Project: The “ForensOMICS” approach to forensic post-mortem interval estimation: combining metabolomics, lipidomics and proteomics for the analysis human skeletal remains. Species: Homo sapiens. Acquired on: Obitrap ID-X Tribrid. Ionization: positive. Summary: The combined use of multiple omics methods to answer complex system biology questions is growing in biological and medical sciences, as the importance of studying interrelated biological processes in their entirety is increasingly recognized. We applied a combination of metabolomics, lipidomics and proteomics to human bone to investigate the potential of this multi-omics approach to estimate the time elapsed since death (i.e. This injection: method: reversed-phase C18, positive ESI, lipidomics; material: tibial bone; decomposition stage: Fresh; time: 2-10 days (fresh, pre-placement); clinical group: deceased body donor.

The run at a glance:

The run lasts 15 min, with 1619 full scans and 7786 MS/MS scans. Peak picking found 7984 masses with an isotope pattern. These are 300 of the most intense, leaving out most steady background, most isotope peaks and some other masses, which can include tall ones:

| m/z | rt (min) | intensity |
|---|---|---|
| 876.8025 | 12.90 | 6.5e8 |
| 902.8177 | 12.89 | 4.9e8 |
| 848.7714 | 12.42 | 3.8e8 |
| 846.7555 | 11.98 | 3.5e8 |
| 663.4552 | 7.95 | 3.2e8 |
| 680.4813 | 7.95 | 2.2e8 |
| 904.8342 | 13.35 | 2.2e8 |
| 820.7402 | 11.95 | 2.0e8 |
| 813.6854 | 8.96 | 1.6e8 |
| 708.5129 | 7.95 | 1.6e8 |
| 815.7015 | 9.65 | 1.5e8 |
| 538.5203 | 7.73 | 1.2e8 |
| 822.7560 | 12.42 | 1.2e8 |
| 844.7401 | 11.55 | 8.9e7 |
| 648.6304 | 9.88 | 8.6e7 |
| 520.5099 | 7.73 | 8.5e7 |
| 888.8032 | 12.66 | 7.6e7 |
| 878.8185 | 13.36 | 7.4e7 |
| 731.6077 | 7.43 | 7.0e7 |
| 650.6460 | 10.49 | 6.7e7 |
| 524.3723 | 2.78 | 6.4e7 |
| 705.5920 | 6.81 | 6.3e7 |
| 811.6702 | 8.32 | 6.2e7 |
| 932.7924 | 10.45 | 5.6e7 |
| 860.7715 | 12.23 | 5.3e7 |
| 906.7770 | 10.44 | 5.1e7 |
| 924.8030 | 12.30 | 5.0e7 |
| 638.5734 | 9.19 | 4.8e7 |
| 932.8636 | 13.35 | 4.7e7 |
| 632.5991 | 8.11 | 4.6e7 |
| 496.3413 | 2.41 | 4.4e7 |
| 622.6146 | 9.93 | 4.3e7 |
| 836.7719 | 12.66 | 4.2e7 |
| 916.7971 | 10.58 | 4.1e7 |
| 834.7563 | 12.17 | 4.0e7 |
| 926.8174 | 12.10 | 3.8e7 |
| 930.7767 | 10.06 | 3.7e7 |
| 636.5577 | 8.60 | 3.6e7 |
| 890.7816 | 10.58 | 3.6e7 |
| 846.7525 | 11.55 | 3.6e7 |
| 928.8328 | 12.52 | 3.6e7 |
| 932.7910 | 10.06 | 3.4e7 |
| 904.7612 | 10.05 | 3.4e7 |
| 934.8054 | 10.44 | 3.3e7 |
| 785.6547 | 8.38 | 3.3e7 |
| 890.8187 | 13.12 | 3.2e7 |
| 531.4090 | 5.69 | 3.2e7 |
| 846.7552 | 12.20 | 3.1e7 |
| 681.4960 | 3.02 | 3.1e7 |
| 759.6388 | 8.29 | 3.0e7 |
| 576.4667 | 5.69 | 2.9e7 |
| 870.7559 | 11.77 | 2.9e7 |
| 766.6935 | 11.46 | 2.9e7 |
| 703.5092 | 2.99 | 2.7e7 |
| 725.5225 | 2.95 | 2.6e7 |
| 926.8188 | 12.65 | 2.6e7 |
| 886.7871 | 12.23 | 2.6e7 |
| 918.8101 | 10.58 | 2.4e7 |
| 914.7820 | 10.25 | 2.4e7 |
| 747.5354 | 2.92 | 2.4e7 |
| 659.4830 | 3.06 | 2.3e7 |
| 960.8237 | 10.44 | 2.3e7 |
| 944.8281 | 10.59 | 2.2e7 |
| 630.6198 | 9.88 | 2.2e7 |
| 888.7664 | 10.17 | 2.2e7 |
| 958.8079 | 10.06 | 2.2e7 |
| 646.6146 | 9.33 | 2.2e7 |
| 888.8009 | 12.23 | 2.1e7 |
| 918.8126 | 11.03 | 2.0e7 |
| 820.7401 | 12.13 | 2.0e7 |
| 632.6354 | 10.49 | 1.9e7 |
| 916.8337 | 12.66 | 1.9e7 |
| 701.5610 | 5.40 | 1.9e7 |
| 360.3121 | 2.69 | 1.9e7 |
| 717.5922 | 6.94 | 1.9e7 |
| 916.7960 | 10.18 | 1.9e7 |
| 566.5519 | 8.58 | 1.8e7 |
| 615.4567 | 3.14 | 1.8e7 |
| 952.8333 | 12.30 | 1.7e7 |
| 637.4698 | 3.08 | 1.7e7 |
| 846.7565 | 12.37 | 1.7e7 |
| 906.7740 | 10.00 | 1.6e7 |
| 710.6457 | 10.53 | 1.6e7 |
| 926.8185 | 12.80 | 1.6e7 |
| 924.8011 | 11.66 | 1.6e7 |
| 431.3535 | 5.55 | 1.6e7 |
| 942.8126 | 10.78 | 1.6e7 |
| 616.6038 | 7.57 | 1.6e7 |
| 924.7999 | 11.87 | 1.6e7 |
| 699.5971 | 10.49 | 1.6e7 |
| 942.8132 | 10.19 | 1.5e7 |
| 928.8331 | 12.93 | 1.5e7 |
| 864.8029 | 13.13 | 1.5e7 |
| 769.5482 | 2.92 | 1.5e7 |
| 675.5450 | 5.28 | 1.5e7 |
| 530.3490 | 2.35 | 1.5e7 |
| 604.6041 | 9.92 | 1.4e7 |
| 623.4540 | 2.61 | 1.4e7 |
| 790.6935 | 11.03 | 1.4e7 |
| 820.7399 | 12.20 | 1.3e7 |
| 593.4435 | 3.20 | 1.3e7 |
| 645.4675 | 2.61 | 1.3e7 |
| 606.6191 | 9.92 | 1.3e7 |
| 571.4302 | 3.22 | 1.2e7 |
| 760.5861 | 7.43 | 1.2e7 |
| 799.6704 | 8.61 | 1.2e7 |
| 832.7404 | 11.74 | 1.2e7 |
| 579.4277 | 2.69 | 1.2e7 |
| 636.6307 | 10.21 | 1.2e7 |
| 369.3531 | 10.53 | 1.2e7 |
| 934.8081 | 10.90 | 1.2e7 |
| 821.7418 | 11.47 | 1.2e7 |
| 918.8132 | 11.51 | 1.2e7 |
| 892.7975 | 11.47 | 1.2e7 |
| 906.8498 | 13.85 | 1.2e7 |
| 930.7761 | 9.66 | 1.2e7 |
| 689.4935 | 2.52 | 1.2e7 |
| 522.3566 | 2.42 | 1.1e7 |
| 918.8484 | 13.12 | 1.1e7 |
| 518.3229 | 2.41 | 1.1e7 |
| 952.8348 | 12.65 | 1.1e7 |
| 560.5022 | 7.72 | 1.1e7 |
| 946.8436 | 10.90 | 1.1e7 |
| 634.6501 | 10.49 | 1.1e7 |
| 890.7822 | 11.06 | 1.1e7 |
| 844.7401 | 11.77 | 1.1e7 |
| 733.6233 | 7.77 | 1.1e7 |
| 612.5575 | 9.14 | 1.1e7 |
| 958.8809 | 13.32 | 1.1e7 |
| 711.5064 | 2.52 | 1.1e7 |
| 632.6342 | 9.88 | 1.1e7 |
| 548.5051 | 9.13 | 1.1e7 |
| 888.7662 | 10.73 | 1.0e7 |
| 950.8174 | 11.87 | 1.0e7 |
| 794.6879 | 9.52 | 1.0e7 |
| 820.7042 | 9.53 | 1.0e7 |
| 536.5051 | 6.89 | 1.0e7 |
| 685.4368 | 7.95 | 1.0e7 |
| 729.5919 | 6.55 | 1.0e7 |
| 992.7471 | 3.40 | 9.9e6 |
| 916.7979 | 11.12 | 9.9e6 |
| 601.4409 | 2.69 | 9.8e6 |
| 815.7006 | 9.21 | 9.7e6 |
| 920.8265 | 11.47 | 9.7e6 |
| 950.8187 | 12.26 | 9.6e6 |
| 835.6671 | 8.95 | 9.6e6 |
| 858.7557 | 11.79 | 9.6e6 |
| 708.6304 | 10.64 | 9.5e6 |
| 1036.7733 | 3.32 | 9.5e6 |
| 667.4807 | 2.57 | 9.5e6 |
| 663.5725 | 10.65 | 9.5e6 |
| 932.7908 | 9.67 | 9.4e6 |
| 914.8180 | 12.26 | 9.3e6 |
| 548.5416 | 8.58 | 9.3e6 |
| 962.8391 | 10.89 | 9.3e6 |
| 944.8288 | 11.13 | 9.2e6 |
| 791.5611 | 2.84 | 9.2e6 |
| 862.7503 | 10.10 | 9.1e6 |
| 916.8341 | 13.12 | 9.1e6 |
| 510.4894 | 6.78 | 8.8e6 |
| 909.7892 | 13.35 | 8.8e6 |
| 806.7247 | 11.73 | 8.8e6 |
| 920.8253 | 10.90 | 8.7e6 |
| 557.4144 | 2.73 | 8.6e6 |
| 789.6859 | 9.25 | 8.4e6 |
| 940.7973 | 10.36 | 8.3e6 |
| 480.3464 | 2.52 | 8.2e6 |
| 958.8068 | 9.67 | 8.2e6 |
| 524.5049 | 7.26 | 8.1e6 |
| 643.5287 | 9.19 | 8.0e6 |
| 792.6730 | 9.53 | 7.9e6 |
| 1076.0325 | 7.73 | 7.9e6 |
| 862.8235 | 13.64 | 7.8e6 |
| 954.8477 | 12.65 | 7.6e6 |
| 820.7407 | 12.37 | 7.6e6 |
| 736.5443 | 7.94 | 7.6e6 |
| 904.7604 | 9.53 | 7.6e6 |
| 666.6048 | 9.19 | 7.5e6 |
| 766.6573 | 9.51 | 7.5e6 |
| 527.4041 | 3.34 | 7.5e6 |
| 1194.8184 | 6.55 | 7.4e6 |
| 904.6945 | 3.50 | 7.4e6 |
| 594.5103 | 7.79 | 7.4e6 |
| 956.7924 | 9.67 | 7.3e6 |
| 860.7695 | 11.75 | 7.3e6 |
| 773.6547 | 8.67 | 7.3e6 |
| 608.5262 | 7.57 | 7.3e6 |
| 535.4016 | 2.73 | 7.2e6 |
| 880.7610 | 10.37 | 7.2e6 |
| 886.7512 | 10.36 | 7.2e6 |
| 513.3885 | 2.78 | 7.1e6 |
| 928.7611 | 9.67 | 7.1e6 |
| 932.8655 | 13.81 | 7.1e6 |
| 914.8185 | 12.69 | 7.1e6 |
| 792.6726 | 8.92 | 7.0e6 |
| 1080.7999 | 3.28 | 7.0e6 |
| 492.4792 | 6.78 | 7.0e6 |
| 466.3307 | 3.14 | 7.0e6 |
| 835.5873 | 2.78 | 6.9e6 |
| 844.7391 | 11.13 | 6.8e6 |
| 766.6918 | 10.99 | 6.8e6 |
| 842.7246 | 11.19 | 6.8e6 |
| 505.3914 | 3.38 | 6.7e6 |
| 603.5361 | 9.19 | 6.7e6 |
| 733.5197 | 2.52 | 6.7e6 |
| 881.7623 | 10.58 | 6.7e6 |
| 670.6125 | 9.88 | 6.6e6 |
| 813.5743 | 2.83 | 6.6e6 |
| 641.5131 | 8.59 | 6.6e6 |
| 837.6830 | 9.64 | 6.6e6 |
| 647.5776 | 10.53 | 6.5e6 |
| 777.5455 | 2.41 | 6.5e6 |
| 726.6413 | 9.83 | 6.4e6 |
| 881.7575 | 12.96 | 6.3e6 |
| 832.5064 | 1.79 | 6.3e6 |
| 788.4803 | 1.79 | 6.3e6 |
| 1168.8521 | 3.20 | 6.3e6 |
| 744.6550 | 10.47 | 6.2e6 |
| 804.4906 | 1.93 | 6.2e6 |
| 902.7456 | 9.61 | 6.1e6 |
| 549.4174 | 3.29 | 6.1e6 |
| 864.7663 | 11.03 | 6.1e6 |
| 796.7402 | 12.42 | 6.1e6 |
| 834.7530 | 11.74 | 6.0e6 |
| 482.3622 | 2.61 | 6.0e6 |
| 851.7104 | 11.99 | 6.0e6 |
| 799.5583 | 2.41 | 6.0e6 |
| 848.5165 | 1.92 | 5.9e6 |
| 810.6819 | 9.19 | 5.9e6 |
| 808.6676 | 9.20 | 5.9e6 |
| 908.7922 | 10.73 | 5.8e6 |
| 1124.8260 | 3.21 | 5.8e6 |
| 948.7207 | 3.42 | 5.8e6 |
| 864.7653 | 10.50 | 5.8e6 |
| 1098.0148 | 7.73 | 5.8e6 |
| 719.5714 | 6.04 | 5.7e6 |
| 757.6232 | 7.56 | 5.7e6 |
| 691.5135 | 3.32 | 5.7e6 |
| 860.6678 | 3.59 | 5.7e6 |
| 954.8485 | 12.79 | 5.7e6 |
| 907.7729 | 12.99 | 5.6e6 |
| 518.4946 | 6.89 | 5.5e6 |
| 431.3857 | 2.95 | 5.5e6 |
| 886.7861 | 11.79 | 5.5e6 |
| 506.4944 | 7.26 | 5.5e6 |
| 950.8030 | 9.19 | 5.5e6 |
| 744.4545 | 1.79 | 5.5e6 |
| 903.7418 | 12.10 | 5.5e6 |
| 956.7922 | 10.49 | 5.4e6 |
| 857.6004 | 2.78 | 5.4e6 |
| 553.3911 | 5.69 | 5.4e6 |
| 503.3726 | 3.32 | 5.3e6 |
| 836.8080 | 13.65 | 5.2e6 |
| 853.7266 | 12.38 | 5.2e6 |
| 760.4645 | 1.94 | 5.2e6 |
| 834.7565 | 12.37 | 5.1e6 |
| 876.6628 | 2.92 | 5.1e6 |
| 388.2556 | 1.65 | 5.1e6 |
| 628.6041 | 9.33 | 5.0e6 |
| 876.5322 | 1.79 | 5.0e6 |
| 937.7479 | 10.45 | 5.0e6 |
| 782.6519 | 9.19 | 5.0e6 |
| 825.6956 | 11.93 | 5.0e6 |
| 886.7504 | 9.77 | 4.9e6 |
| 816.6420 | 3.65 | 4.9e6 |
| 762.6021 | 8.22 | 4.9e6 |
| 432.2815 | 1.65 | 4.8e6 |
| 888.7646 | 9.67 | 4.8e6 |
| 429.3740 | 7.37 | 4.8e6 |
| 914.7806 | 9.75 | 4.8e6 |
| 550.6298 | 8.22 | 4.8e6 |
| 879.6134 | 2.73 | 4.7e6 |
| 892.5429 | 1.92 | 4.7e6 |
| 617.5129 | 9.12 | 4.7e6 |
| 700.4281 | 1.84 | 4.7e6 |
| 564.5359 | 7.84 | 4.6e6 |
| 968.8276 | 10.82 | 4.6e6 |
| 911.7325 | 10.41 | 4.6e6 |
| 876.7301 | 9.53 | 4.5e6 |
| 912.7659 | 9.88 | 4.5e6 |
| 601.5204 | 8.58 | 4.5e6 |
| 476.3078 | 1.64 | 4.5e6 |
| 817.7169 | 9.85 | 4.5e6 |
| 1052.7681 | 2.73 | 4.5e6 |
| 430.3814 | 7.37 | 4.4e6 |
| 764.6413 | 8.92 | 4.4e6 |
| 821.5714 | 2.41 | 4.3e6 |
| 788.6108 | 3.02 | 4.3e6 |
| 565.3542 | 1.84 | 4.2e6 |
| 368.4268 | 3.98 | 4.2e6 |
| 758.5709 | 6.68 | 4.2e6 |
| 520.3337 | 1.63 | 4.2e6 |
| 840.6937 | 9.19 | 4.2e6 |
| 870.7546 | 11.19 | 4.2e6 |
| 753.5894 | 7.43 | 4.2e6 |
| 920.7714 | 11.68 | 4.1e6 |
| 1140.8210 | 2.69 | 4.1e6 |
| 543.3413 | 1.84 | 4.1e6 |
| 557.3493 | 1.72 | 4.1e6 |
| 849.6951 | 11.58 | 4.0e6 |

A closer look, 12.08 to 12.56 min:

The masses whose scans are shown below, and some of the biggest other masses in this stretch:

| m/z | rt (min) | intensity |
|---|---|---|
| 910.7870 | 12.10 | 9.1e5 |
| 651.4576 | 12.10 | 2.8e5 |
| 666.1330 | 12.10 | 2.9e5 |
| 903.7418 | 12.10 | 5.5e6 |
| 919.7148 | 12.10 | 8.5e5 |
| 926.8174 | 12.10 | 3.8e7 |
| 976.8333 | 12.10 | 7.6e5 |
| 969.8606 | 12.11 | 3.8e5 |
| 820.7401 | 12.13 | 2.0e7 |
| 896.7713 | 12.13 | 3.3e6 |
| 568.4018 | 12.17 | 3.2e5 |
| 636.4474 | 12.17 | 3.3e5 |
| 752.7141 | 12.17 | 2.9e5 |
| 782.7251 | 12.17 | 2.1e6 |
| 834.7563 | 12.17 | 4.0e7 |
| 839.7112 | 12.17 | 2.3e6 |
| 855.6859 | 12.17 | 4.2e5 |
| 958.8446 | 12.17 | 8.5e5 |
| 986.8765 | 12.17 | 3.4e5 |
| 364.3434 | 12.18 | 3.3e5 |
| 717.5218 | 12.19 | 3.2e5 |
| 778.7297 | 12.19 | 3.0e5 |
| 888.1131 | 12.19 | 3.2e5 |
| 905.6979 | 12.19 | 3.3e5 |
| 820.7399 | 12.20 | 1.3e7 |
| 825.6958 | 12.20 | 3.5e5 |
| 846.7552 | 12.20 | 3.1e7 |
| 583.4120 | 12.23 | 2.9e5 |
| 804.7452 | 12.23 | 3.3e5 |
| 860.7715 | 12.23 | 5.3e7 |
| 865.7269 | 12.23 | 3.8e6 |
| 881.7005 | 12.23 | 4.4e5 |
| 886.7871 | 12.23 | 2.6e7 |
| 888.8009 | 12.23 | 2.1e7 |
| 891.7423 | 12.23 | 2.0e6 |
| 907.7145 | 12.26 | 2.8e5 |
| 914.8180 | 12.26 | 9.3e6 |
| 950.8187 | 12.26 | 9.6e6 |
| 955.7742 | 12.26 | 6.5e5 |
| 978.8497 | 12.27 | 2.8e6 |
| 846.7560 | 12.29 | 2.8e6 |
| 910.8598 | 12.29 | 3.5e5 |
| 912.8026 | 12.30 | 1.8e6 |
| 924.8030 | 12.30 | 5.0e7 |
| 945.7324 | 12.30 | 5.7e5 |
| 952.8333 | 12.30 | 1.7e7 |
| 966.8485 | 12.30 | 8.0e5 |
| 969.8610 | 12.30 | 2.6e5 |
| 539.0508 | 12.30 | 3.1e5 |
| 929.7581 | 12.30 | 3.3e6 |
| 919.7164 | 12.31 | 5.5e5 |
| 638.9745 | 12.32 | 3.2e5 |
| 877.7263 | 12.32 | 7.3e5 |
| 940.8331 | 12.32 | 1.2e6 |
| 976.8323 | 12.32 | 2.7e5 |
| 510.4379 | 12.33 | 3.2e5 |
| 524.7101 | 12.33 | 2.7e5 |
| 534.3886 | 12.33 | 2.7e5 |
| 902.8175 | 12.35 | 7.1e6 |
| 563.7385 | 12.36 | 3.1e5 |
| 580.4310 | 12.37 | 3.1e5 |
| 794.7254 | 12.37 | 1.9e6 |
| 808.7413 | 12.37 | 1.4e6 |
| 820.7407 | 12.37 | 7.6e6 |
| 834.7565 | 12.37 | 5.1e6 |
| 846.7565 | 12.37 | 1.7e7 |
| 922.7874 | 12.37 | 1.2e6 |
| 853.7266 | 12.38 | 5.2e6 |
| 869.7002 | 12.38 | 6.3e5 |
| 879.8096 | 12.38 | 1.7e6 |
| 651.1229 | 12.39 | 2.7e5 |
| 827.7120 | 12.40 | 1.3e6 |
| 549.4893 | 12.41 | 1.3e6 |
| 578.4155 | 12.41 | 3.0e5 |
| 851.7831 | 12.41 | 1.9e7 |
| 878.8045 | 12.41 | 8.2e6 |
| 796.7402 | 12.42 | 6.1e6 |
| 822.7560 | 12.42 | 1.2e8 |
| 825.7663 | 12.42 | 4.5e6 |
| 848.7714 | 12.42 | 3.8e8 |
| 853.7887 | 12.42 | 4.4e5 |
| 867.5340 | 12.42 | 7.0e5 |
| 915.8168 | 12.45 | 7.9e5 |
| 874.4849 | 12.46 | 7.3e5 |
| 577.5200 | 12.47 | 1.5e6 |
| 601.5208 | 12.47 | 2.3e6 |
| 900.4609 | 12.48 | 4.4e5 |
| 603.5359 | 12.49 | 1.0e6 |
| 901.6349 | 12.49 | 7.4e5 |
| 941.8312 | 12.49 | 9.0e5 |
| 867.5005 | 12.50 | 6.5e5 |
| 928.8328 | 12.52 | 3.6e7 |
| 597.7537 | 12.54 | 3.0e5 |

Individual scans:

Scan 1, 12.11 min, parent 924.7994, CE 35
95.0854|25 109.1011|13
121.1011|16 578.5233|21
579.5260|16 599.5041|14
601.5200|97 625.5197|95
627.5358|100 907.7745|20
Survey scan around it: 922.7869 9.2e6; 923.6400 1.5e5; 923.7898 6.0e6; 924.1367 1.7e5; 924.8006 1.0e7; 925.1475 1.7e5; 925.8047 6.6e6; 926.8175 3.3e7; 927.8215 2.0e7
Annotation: triacylglycerol; TG 56:6; C59H102O6; [M+NH4]+.
Fragment ions:
- m/z 95.0854 C7H11+
- m/z 109.1011 C8H13+
- m/z 121.1011 C9H13+
- m/z 599.5041 C39H67O4+
- m/z 601.5200 C39H69O4+
- m/z 625.5197 C41H69O4+
- m/z 627.5358 C41H71O4+
- m/z 907.7745 C59H103O6+ (NH3 lost)

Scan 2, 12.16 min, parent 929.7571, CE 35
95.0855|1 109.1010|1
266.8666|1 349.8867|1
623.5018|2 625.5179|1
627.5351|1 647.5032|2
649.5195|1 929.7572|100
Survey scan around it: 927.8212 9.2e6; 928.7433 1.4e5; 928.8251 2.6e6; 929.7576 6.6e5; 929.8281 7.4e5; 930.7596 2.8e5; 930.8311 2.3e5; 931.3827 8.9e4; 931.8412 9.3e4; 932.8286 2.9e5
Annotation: Elutes with scan 1, and the two masses fit one molecule, C59H102O6, as [M+NH4]+ there and [M+Na]+ here. The ion is then C59H102NaO6+.
Fragment ions:
- m/z 95.0855 C7H11+
- m/z 109.1010 C8H13+
- m/z 627.5351 C41H71O4+
- m/z 929.7572 C59H102NaO6+ (precursor)

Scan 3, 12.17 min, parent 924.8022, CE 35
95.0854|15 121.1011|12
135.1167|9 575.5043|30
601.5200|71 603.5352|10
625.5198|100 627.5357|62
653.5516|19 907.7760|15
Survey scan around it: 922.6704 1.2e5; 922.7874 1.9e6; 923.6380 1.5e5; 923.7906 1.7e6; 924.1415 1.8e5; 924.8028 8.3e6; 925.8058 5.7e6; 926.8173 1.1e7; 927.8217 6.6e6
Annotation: Level 3: TG 56:6 | C59H102O6 | [M+NH4]+.
Fragment ions:
- m/z 95.0854 C7H11+
- m/z 121.1011 C9H13+
- m/z 135.1167 C10H15+
- m/z 575.5043 C37H67O4+
- m/z 601.5200 C39H69O4+
- m/z 603.5352 C39H71O4+
- m/z 625.5198 C41H69O4+
- m/z 627.5357 C41H71O4+
- m/z 653.5516 C43H73O4+
- m/z 907.7760 C59H103O6+ (NH3 lost)

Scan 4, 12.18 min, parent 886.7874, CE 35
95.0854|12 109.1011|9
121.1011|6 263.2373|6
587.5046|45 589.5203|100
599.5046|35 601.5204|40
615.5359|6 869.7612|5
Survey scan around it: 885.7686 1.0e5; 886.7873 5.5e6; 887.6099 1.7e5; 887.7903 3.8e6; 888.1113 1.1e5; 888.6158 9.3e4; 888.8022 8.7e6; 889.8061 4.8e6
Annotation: Lipid: TG 53:4 (C56H100O6, [M+NH4]+).
Fragment ions:
- m/z 95.0854 C7H11+
- m/z 109.1011 C8H13+
- m/z 121.1011 C9H13+
- m/z 263.2373 C18H31O+
- m/z 587.5046 C38H67O4+
- m/z 589.5203 C38H69O4+
- m/z 599.5046 C39H67O4+
- m/z 601.5204 C39H69O4+
- m/z 615.5359 C40H71O4+
- m/z 869.7612 C56H101O6+ (NH3 lost)

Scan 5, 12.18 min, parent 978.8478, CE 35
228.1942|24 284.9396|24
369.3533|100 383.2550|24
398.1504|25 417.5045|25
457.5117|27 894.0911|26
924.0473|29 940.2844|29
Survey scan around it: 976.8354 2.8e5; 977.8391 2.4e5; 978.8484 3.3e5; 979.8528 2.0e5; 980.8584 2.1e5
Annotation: Best ion formula, uncertain: C63H112NO6+. A better scan would help confirm this.

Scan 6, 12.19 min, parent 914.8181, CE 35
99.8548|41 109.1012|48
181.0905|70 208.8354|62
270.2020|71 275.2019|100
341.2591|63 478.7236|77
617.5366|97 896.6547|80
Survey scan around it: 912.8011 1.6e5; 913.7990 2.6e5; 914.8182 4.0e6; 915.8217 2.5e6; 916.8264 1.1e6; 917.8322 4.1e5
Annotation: Best ion formula, uncertain: C58H108NO6+. Much of the strong signal is not assigned to this ion.

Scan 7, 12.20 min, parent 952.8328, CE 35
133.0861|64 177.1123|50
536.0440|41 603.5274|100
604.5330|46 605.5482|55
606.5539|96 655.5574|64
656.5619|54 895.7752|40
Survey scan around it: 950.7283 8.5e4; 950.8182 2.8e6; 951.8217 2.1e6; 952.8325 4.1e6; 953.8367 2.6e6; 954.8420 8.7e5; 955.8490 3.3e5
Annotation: Best ion formula, uncertain: C61H110NO6+.

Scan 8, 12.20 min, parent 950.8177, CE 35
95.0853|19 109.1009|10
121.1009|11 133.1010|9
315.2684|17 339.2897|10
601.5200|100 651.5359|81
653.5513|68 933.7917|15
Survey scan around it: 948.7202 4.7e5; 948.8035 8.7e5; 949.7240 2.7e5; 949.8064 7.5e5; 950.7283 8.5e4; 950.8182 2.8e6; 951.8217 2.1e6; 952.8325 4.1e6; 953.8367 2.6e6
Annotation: Lipid: TG 58:7 (C61H104O6, [M+NH4]+).
Fragment ions:
- m/z 95.0853 C7H11+
- m/z 109.1009 C8H13+
- m/z 121.1009 C9H13+
- m/z 315.2684 C22H35O+
- m/z 339.2897 C21H39O3+
- m/z 601.5200 C39H69O4+
- m/z 651.5359 C43H71O4+
- m/z 653.5513 C43H73O4+
- m/z 933.7917 C61H105O6+ (NH3 lost)

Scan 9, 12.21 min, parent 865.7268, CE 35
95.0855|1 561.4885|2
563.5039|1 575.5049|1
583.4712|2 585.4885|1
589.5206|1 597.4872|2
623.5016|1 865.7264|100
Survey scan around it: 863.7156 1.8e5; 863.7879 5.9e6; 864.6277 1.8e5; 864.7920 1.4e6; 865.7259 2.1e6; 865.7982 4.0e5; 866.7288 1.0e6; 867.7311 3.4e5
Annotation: Likely formula C54H98O6 ([M+Na]+, ion C54H98NaO6+). (p = 0.96). Likely class: Glycerolipids.
Fragment ions:
- m/z 95.0855 C7H11+
- m/z 561.4885 C36H65O4+
- m/z 563.5039 C36H67O4+
- m/z 575.5049 C37H67O4+
- m/z 585.4885 C38H65O4+
- m/z 589.5206 C38H69O4+
- m/z 623.5016 C39H68NaO4+
- m/z 865.7264 C54H98NaO6+ (precursor)

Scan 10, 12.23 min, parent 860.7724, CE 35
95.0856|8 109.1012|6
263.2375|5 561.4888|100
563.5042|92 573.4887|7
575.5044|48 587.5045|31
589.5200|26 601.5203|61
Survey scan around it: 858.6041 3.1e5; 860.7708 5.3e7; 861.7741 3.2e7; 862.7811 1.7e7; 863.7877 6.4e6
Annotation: Appears at about the same time as scan 9, and the two masses fit one molecule, C54H98O6, as [M+Na]+ there and [M+NH4]+ here. triacylglycerol; TG 51:3; C54H98O6; [M+NH4]+.
Fragment ions:
- m/z 95.0856 C7H11+
- m/z 109.1012 C8H13+
- m/z 263.2375 C18H31O+
- m/z 561.4888 C36H65O4+
- m/z 563.5042 C36H67O4+
- m/z 573.4887 C37H65O4+
- m/z 575.5044 C37H67O4+
- m/z 587.5045 C38H67O4+
- m/z 589.5200 C38H69O4+
- m/z 601.5203 C39H69O4+

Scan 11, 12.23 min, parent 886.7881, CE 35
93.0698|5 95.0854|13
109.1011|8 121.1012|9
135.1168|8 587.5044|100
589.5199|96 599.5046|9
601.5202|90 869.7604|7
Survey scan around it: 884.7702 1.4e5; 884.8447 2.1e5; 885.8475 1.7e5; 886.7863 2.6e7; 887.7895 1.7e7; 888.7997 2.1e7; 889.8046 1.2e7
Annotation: Level 3: TG 53:4 | C56H100O6 | [M+NH4]+.
Fragment ions:
- m/z 93.0698 C7H9+
- m/z 95.0854 C7H11+
- m/z 109.1011 C8H13+
- m/z 121.1012 C9H13+
- m/z 135.1168 C10H15+
- m/z 587.5044 C38H67O4+
- m/z 589.5199 C38H69O4+
- m/z 599.5046 C39H67O4+
- m/z 601.5202 C39H69O4+
- m/z 869.7604 C56H101O6+ (NH3 lost)

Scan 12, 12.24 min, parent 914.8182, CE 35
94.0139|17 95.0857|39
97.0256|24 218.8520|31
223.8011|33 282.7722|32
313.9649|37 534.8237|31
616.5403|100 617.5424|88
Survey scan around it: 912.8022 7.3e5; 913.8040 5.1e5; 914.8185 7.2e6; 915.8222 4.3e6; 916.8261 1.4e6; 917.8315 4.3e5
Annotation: Likely formula C58H104O6 ([M+NH4]+, ion C58H108NO6+).

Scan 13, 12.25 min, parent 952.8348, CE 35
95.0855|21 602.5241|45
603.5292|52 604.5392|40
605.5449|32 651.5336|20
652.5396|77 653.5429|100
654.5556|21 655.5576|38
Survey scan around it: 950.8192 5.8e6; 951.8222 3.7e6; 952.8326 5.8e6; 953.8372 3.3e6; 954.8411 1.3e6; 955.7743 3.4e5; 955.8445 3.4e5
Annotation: Ion formula C61H110NO6+; adduct and structure open.

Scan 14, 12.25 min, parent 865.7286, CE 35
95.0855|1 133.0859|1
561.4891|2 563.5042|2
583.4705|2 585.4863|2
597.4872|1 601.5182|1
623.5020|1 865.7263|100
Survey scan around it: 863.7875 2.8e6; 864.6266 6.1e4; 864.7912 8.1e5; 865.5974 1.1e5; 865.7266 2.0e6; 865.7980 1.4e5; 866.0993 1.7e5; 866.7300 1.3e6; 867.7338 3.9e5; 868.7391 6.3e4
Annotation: Elutes with scan 10, and together they fit one molecule, C54H98O6, as [M+NH4]+ there and [M+Na]+ here. That would make the ion C54H98NaO6+.
Fragment ions:
- m/z 95.0855 C7H11+
- m/z 561.4891 C36H65O4+
- m/z 563.5042 C36H67O4+
- m/z 623.5020 C39H68NaO4+
- m/z 865.7263 C54H98NaO6+ (precursor)

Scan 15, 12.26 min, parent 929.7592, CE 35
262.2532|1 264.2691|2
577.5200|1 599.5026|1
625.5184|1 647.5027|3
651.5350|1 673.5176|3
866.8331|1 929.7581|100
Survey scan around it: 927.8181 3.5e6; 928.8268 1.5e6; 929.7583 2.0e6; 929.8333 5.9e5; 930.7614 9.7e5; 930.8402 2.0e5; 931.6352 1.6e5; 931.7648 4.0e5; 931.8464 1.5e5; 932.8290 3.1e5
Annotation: Elutes with scan 1, and together they fit one molecule, C59H102O6, as [M+NH4]+ there and [M+Na]+ here. From this scan alone: Best ion formula, uncertain: C61H101O6+. A better scan would help confirm this. (p = 0.71).
Fragment ions:
- m/z 577.5200 C37H69O4+
- m/z 599.5026 C39H67O4+
- m/z 625.5184 C41H69O4+
- m/z 647.5027 C43H67O4+
- m/z 651.5350 C43H71O4+
- m/z 673.5176 C45H69O4+
- m/z 929.7581 C61H101O6+ (precursor)

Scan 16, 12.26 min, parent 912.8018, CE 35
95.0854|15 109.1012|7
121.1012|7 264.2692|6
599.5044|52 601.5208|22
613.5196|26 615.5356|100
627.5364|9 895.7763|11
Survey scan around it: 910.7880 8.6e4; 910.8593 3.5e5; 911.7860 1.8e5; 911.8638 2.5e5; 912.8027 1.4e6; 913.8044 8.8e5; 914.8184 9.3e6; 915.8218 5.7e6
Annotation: triacylglycerol; TG 55:5; C58H102O6; [M+NH4]+.
Fragment ions:
- m/z 95.0854 C7H11+
- m/z 109.1012 C8H13+
- m/z 121.1012 C9H13+
- m/z 264.2692 C18H34N+
- m/z 599.5044 C39H67O4+
- m/z 601.5208 C39H69O4+
- m/z 613.5196 C40H69O4+
- m/z 615.5356 C40H71O4+
- m/z 627.5364 C41H71O4+
- m/z 895.7763 C58H103O6+ (NH3 lost)

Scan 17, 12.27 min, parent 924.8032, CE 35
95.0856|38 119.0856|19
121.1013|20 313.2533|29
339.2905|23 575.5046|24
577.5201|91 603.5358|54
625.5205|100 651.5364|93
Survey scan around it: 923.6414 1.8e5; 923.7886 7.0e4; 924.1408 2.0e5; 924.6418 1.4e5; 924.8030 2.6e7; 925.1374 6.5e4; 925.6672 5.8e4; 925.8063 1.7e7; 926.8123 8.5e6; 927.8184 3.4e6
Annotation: [M+NH4]+ of TG 56:6, C59H102O6 (rule-based lipid annotation).
Fragment ions:
- m/z 95.0856 C7H11+
- m/z 119.0856 C9H11+
- m/z 121.1013 C9H13+
- m/z 313.2533 C22H33O+
- m/z 339.2905 C21H39O3+
- m/z 575.5046 C37H67O4+
- m/z 577.5201 C37H69O4+
- m/z 603.5358 C39H71O4+
- m/z 625.5205 C41H69O4+
- m/z 651.5364 C43H71O4+

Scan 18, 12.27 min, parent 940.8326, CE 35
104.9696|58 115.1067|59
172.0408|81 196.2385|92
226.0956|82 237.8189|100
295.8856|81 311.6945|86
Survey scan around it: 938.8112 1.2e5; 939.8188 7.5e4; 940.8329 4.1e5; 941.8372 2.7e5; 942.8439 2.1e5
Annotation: Best ion formula, uncertain: C60H110NO6+. Much of the strong signal is not assigned to this ion.

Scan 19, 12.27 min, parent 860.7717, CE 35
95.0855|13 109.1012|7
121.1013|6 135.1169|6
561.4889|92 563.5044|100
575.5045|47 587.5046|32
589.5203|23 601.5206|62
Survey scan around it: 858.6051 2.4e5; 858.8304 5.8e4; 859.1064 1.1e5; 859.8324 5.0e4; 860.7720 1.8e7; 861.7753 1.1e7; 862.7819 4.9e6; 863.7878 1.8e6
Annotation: Appears at about the same time as scan 9, and the two masses fit one molecule, C54H98O6, as [M+Na]+ there and [M+NH4]+ here. [M+NH4]+ of TG 51:3, C54H98O6 (rule-based lipid annotation).
Fragment ions:
- m/z 95.0855 C7H11+
- m/z 109.1012 C8H13+
- m/z 121.1013 C9H13+
- m/z 135.1169 C10H15+
- m/z 561.4889 C36H65O4+
- m/z 563.5044 C36H67O4+
- m/z 575.5045 C37H67O4+
- m/z 587.5046 C38H67O4+
- m/z 589.5203 C38H69O4+
- m/z 601.5206 C39H69O4+

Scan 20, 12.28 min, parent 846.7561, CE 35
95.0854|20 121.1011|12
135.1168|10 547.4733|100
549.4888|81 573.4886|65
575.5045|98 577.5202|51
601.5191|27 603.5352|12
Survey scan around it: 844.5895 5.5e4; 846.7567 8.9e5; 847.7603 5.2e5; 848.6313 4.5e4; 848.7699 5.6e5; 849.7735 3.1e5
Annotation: Lipid: TG 50:3 (C53H96O6, [M+NH4]+).
Fragment ions:
- m/z 95.0854 C7H11+
- m/z 121.1011 C9H13+
- m/z 135.1168 C10H15+
- m/z 547.4733 C35H63O4+
- m/z 549.4888 C35H65O4+
- m/z 573.4886 C37H65O4+
- m/z 575.5045 C37H67O4+
- m/z 577.5202 C37H69O4+
- m/z 601.5191 C39H69O4+
- m/z 603.5352 C39H71O4+

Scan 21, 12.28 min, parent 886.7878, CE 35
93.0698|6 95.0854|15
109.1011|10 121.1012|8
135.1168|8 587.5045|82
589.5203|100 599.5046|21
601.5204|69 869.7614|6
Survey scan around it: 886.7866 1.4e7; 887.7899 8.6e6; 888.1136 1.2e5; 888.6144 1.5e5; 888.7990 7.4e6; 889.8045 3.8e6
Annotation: [M+NH4]+ of TG 53:4, C56H100O6 (rule-based lipid annotation).
Fragment ions:
- m/z 93.0698 C7H9+
- m/z 95.0854 C7H11+
- m/z 109.1011 C8H13+
- m/z 121.1012 C9H13+
- m/z 135.1168 C10H15+
- m/z 587.5045 C38H67O4+
- m/z 589.5203 C38H69O4+
- m/z 599.5046 C39H67O4+
- m/z 601.5204 C39H69O4+
- m/z 869.7614 C56H101O6+ (NH3 lost)

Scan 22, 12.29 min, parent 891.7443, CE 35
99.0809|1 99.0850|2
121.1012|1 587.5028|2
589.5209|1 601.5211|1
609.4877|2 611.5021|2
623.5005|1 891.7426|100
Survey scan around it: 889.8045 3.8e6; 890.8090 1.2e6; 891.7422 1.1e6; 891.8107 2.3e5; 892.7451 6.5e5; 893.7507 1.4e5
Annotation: Comes out with scan 4, and the two masses fit one molecule, C56H100O6, as [M+NH4]+ there and [M+Na]+ here. That would make the ion C56H100NaO6+.
Fragment ions:
- m/z 99.0809 C6H11O+
- m/z 121.1012 C9H13+
- m/z 589.5209 C38H69O4+
- m/z 601.5211 C39H69O4+
- m/z 623.5005 C39H68NaO4+
- m/z 891.7426 C56H100NaO6+ (precursor)

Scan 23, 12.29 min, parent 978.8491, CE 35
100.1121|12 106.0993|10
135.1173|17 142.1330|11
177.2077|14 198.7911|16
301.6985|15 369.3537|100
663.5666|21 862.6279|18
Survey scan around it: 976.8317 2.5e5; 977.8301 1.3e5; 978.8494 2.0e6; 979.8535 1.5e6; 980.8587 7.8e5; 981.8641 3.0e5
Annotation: Best ion formula, uncertain: C63H112NO6+.

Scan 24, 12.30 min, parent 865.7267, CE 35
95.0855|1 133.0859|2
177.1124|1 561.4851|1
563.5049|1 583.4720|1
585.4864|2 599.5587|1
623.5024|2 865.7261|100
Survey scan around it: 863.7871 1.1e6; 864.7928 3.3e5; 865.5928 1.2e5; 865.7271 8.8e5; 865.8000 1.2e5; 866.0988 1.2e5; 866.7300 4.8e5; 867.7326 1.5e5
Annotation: Comes out with scan 10, and together they fit one molecule, C54H98O6, as [M+NH4]+ there and [M+Na]+ here. That would make the ion C54H98NaO6+.
Fragment ions:
- m/z 95.0855 C7H11+
- m/z 561.4851 C34H66NaO4+
- m/z 563.5049 C36H67O4+
- m/z 623.5024 C39H68NaO4+
- m/z 865.7261 C54H98NaO6+ (precursor)

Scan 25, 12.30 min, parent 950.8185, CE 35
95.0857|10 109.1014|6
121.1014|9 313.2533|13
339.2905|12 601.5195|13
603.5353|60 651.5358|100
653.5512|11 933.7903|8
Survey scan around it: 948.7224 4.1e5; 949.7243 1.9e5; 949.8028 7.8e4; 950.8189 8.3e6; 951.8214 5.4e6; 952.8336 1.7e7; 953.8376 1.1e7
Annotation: Lipid: TG 58:7 (C61H104O6, [M+NH4]+).
Fragment ions:
- m/z 95.0857 C7H11+
- m/z 109.1014 C8H13+
- m/z 121.1014 C9H13+
- m/z 313.2533 C22H33O+
- m/z 339.2905 C21H39O3+
- m/z 601.5195 C39H69O4+
- m/z 603.5353 C39H71O4+
- m/z 651.5358 C43H71O4+
- m/z 653.5512 C43H73O4+
- m/z 933.7903 C61H105O6+ (NH3 lost)

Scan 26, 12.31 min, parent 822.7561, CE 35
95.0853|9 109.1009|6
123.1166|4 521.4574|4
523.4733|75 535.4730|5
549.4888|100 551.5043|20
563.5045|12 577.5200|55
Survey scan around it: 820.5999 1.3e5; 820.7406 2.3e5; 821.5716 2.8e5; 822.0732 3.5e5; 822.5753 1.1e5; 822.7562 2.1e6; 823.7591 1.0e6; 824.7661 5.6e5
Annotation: Lipid: TG 48:1 (C51H96O6, [M+NH4]+).
Fragment ions:
- m/z 95.0853 C7H11+
- m/z 109.1009 C8H13+
- m/z 123.1166 C9H15+
- m/z 523.4733 C33H63O4+
- m/z 535.4730 C34H63O4+
- m/z 549.4888 C35H65O4+
- m/z 551.5043 C35H67O4+
- m/z 563.5045 C36H67O4+
- m/z 577.5200 C37H69O4+

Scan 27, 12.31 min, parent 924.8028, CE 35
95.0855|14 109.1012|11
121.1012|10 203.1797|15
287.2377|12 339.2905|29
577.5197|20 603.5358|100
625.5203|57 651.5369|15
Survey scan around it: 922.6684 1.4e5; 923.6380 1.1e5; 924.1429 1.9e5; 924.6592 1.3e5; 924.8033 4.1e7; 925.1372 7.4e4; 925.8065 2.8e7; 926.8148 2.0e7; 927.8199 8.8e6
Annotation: Level 3: TG 56:6 | C59H102O6 | [M+NH4]+.
Fragment ions:
- m/z 95.0855 C7H11+
- m/z 109.1012 C8H13+
- m/z 121.1012 C9H13+
- m/z 203.1797 C15H23+
- m/z 287.2377 C20H31O+
- m/z 339.2905 C21H39O3+
- m/z 577.5197 C37H69O4+
- m/z 603.5358 C39H71O4+
- m/z 625.5203 C41H69O4+
- m/z 651.5369 C43H71O4+

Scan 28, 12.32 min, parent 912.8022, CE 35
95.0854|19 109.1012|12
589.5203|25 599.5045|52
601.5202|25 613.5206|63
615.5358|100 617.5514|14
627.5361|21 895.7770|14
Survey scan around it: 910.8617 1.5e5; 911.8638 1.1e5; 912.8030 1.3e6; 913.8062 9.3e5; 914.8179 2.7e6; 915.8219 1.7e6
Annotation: Level 3: TG 55:5 | C58H102O6 | [M+NH4]+.
Fragment ions:
- m/z 95.0854 C7H11+
- m/z 109.1012 C8H13+
- m/z 589.5203 C38H69O4+
- m/z 599.5045 C39H67O4+
- m/z 601.5202 C39H69O4+
- m/z 613.5206 C40H69O4+
- m/z 615.5358 C40H71O4+
- m/z 617.5514 C40H73O4+
- m/z 627.5361 C41H71O4+
- m/z 895.7770 C58H103O6+ (NH3 lost)

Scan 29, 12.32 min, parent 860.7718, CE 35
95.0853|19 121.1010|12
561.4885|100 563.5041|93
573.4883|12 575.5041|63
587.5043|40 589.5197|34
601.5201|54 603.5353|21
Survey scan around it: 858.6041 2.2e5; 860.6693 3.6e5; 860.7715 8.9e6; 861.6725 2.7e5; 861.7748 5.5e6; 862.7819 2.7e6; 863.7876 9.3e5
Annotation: Comes out with scan 9, and the two masses fit one molecule, C54H98O6, as [M+Na]+ there and [M+NH4]+ here. Lipid: TG 51:3 (C54H98O6, [M+NH4]+). Only the total of carbons and double bonds is known.
Fragment ions:
- m/z 95.0853 C7H11+
- m/z 121.1010 C9H13+
- m/z 561.4885 C36H65O4+
- m/z 563.5041 C36H67O4+
- m/z 573.4883 C37H65O4+
- m/z 575.5041 C37H67O4+
- m/z 587.5043 C38H67O4+
- m/z 589.5197 C38H69O4+
- m/z 601.5201 C39H69O4+
- m/z 603.5353 C39H71O4+

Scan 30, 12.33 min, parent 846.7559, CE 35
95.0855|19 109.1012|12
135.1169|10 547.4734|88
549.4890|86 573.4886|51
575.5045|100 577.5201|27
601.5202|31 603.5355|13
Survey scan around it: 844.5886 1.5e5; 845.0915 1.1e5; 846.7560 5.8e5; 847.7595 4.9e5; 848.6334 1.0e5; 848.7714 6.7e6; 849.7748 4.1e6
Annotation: Likely formula C53H96O6 ([M+NH4]+, ion C53H100NO6+). (p = 0.96).
Fragment ions:
- m/z 95.0855 C7H11+
- m/z 109.1012 C8H13+
- m/z 135.1169 C10H15+
- m/z 547.4734 C35H63O4+
- m/z 549.4890 C35H65O4+
- m/z 573.4886 C37H65O4+
- m/z 575.5045 C37H67O4+
- m/z 577.5201 C37H69O4+
- m/z 601.5202 C39H69O4+
- m/z 603.5355 C39H71O4+

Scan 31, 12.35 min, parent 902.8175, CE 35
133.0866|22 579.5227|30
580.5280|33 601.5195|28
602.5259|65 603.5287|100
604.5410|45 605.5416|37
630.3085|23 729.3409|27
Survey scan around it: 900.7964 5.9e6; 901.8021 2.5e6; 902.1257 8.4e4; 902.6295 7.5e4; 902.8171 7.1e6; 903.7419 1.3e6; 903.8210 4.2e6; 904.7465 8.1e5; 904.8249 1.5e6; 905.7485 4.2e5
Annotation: Ion formula C57H108NO6+; adduct and structure open.

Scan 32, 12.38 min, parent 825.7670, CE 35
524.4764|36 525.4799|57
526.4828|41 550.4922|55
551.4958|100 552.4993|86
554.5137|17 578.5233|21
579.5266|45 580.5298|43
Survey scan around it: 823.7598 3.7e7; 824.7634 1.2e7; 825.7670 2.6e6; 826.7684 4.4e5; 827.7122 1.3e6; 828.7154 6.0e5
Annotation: Ion formula C50H101N2O6+; adduct and structure open. This ion alone may not settle the call.

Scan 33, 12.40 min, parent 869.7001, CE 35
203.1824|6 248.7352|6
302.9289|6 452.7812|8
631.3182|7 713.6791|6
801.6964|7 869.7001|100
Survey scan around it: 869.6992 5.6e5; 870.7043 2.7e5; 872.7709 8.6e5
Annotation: Ion formula C53H98KO6+; adduct and structure open. This ion alone may not settle the call.

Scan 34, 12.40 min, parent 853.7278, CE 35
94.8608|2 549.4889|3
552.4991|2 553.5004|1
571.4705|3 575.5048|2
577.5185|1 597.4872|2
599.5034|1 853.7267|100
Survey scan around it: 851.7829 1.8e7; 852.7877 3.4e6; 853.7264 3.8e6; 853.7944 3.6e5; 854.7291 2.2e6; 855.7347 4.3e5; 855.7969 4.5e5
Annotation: Likely formula C53H98O6 ([M+Na]+, ion C53H98NaO6+). (p = 0.97). Likely class: Glycerolipids.
Fragment ions:
- m/z 549.4889 C35H65O4+
- m/z 553.5004 C38H65O2+
- m/z 575.5048 C37H67O4+
- m/z 597.4872 C37H66NaO4+
- m/z 853.7267 C53H98NaO6+ (precursor)

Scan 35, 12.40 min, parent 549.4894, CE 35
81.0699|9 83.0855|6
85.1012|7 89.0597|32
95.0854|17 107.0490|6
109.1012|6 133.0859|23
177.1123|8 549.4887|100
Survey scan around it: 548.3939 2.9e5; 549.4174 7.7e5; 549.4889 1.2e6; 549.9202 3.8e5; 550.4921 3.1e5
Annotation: Appears at about the same time as scan 26, which has this ion among its fragments, so it may be a piece formed before the scan. Going by this scan only: Best ion formula, uncertain: C35H65O4+. The call may need more than this one scan. (p = 0.67).
Fragment ions:
- m/z 81.0699 C6H9+
- m/z 83.0855 C6H11+
- m/z 85.1012 C6H13+
- m/z 95.0854 C7H11+
- m/z 107.0490 C7H7O+
- m/z 109.1012 C8H13+
- m/z 549.4887 C35H65O4+ (precursor)

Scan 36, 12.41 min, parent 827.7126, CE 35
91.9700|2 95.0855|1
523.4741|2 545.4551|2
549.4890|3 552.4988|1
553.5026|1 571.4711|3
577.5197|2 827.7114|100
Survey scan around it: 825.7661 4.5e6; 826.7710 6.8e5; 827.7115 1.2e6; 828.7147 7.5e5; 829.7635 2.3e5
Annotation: Elutes with scan 26, and together they fit one molecule, C51H96O6, as [M+NH4]+ there and [M+Na]+ here. So this ion is probably C51H96NaO6+.
Fragment ions:
- m/z 95.0855 C7H11+
- m/z 523.4741 C33H63O4+
- m/z 549.4890 C35H65O4+
- m/z 571.4711 C35H64NaO4+
- m/z 577.5197 C37H69O4+
- m/z 827.7114 C51H96NaO6+ (precursor)

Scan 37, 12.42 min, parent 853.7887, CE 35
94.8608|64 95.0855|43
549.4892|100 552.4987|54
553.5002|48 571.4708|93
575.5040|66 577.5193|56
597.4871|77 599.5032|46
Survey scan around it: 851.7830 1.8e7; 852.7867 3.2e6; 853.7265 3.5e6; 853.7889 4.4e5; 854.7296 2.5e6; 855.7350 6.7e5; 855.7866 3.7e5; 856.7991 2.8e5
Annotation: Small ions: 95.0855 C7H11+. The spectrum may be mixed.

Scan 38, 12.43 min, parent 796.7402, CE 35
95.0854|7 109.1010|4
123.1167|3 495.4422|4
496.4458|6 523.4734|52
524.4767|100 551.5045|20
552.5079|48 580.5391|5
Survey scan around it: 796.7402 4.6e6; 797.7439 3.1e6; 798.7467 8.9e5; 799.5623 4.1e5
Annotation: Lipid: TG 46:0 (C49H94O6, [M+NH4]+).
Fragment ions:
- m/z 95.0854 C7H11+
- m/z 109.1010 C8H13+
- m/z 495.4422 C31H59O4+
- m/z 523.4734 C33H63O4+
- m/z 551.5045 C35H67O4+

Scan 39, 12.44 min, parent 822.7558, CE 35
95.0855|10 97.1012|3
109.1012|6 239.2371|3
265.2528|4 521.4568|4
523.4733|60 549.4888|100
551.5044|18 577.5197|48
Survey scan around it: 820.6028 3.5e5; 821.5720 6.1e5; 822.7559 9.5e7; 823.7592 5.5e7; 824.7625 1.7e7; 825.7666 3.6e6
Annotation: Lipid: TG 48:1 (C51H96O6, [M+NH4]+).
Fragment ions:
- m/z 95.0855 C7H11+
- m/z 109.1012 C8H13+
- m/z 523.4733 C33H63O4+
- m/z 549.4888 C35H65O4+
- m/z 551.5044 C35H67O4+
- m/z 577.5197 C37H69O4+

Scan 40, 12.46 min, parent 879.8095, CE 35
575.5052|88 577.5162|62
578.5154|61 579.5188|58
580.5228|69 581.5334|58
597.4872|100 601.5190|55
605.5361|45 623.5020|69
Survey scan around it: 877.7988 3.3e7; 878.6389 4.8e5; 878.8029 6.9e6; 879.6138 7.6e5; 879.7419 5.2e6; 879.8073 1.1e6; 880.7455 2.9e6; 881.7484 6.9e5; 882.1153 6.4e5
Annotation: Unknown. The spectrum may be mixed.

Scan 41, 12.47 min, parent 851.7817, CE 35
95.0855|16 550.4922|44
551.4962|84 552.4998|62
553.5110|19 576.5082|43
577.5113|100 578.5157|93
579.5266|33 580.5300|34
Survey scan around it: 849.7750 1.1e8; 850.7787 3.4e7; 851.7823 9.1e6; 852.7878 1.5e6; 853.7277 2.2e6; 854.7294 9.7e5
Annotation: Best ion formula, uncertain: C52H103N2O6+. This ion alone may not settle the call.

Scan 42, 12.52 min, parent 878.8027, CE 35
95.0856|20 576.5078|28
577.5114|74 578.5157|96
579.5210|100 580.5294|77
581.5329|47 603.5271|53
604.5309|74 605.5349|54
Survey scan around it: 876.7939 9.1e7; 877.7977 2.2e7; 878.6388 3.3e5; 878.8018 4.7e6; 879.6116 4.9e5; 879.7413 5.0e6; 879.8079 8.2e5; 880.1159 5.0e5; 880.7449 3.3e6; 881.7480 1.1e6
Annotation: Small ions: 95.0856 C7H11+.

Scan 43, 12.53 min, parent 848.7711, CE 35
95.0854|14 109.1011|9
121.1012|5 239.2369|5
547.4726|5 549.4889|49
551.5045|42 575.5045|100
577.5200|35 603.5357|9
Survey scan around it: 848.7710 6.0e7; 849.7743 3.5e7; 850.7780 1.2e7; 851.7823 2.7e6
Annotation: triacylglycerol; TG 50:2; C53H98O6; [M+NH4]+.
Fragment ions:
- m/z 95.0854 C7H11+
- m/z 109.1011 C8H13+
- m/z 121.1012 C9H13+
- m/z 239.2369 C16H31O+
- m/z 547.4726 C35H63O4+
- m/z 549.4889 C35H65O4+
- m/z 551.5045 C35H67O4+
- m/z 575.5045 C37H67O4+
- m/z 577.5200 C37H69O4+
- m/z 603.5357 C39H71O4+

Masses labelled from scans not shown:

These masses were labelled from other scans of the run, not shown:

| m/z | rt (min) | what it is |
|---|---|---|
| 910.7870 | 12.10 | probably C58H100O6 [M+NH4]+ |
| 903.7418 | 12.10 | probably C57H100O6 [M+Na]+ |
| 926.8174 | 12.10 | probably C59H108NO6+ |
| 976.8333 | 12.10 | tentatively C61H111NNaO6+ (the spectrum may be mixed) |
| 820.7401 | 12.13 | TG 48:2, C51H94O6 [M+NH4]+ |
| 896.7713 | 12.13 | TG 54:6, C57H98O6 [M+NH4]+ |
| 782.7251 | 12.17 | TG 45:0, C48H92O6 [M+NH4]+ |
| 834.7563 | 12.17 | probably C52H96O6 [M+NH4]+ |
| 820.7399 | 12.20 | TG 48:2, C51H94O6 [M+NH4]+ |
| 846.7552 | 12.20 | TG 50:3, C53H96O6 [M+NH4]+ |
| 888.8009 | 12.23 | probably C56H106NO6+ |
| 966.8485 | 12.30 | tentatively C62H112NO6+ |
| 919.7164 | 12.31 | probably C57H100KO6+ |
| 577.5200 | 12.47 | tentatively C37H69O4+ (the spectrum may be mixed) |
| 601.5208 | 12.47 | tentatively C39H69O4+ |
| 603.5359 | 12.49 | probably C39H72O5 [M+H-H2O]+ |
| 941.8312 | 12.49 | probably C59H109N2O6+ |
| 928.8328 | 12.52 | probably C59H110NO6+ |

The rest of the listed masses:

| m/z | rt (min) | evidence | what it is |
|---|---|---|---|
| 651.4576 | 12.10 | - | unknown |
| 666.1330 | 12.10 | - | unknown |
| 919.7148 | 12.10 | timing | probably [M+K]+ of the molecule that gives 903.7418 (C57H100O6) |
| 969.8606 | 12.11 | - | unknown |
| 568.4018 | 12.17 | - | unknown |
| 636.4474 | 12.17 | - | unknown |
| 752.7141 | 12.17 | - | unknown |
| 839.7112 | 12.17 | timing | probably [M+Na]+ of the molecule that gives 834.7563 (C52H96O6) |
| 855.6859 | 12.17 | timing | probably [M+K]+ of the molecule that gives 834.7563 (C52H96O6) |
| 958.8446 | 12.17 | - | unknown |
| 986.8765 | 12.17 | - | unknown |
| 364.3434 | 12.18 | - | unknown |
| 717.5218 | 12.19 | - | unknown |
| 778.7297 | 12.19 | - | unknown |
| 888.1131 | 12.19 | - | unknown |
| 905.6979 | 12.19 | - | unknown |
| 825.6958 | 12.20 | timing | probably [M+Na]+ of the molecule that gives 820.7399 (TG 48:2) |
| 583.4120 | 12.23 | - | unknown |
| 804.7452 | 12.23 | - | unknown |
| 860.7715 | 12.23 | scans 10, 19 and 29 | TG 51:3, C54H98O6 [M+NH4]+ |
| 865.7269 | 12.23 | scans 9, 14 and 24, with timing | probably [M+Na]+ of the molecule that gives 860.7715 (TG 51:3) |
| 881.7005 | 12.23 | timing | probably [M+K]+ of the molecule that gives 860.7715 (TG 51:3) |
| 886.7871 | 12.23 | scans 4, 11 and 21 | TG 53:4, C56H100O6 [M+NH4]+ |
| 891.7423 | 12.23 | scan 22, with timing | probably [M+Na]+ of the molecule that gives 886.7871 (TG 53:4) |
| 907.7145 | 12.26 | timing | probably [M+K]+ of the molecule that gives 886.7871 (TG 53:4) |
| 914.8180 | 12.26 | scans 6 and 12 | probably C58H104O6 [M+NH4]+ |
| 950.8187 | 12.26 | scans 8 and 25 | TG 58:7, C61H104O6 [M+NH4]+ |
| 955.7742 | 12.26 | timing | probably [M+Na]+ of the molecule that gives 950.8187 (TG 58:7) |
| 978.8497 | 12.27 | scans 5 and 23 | tentatively C63H112NO6+ |
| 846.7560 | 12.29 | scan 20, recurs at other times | TG 50:3, C53H96O6 [M+NH4]+ (perhaps background, or a peak's tail) |
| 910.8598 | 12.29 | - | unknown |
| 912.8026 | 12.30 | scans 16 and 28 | TG 55:5, C58H102O6 [M+NH4]+ |
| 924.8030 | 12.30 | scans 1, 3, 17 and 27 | TG 56:6, C59H102O6 [M+NH4]+ |
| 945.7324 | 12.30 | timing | probably [M+K]+ of the molecule that gives 924.8030 (TG 56:6) |
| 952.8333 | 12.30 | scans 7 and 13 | tentatively C61H110NO6+ |
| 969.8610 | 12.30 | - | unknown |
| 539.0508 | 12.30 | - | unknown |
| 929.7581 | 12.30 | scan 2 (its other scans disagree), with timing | probably [M+Na]+ of the molecule that gives 924.8030 (TG 56:6) |
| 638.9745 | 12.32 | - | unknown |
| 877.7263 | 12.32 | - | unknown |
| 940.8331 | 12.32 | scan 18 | tentatively C60H110NO6+ (the spectrum may be mixed) |
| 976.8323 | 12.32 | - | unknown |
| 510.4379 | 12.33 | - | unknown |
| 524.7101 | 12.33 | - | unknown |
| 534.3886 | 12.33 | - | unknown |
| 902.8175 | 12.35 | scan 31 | probably C57H108NO6+ |
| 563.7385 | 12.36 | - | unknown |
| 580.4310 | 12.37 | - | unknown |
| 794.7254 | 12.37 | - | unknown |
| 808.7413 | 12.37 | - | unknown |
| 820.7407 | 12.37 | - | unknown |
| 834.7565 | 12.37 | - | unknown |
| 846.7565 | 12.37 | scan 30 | probably C53H96O6 [M+NH4]+ |
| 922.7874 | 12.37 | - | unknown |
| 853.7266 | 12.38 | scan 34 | probably C53H98O6 [M+Na]+ |
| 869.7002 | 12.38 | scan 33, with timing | probably [M+K]+ of the molecule that gives 853.7266 (C53H98O6) |
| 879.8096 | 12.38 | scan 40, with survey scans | probably an isotope peak of 878.8045 |
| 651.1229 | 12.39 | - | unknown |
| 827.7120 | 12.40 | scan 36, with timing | probably [M+Na]+ of the molecule that gives 822.7560 (TG 48:1) |
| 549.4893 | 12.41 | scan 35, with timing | C35H65O4+, probably an in-source fragment of the molecule that gives 848.7714 (TG 50:2) |
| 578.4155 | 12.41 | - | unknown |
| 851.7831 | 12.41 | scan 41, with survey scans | probably an isotope peak of 848.7714, and not the ion that its scan alone suggests |
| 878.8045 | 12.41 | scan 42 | unknown |
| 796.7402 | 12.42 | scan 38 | TG 46:0, C49H94O6 [M+NH4]+ |
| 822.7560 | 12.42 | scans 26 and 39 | TG 48:1, C51H96O6 [M+NH4]+ |
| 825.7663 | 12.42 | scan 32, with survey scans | probably an isotope peak of 822.7560, and not the ion that its scan alone suggests |
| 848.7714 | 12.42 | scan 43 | TG 50:2, C53H98O6 [M+NH4]+ |
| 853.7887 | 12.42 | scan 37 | unknown |
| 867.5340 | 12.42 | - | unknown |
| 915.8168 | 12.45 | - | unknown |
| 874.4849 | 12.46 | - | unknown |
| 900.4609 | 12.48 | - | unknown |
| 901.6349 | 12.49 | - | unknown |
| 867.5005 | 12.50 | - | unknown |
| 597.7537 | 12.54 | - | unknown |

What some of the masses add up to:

- At 12.10 min, 2 masses probably come from one molecule, C57H100O6: 903.7418 [M+Na]+ and 919.7148 [M+K]+.
- At 12.17 min, 3 masses probably come from one molecule, C52H96O6: 834.7563 [M+NH4]+, 839.7112 [M+Na]+ and 855.6859 [M+K]+.
- At 12.20 min, 2 masses probably come from one molecule, TG 48:2 (C51H94O6): 820.7399 [M+NH4]+ and 825.6958 [M+Na]+.
- At 12.23 min, 3 masses probably come from one molecule, TG 51:3 (C54H98O6): 860.7715 [M+NH4]+, 865.7269 [M+Na]+ and 881.7005 [M+K]+.
- At 12.23 min, 3 masses probably come from one molecule, TG 53:4 (C56H100O6): 886.7871 [M+NH4]+, 891.7423 [M+Na]+ and 907.7145 [M+K]+.
- At 12.26 min, 2 masses probably come from one molecule, TG 58:7 (C61H104O6): 950.8187 [M+NH4]+ and 955.7742 [M+Na]+.
- At 12.30 min, 3 masses probably come from one molecule, TG 56:6 (C59H102O6): 924.8030 [M+NH4]+, 929.7581 [M+Na]+ and 945.7324 [M+K]+.
- At 12.38 min, 2 masses probably come from one molecule, C53H98O6: 853.7266 [M+Na]+ and 869.7002 [M+K]+.
- At 12.42 min, 2 masses probably come from one molecule, TG 50:2 (C53H98O6): 848.7714 [M+NH4]+ and 549.4893 fragment.
- At 12.42 min, 2 masses probably come from one molecule, TG 48:1 (C51H96O6): 822.7560 [M+NH4]+ and 827.7120 [M+Na]+.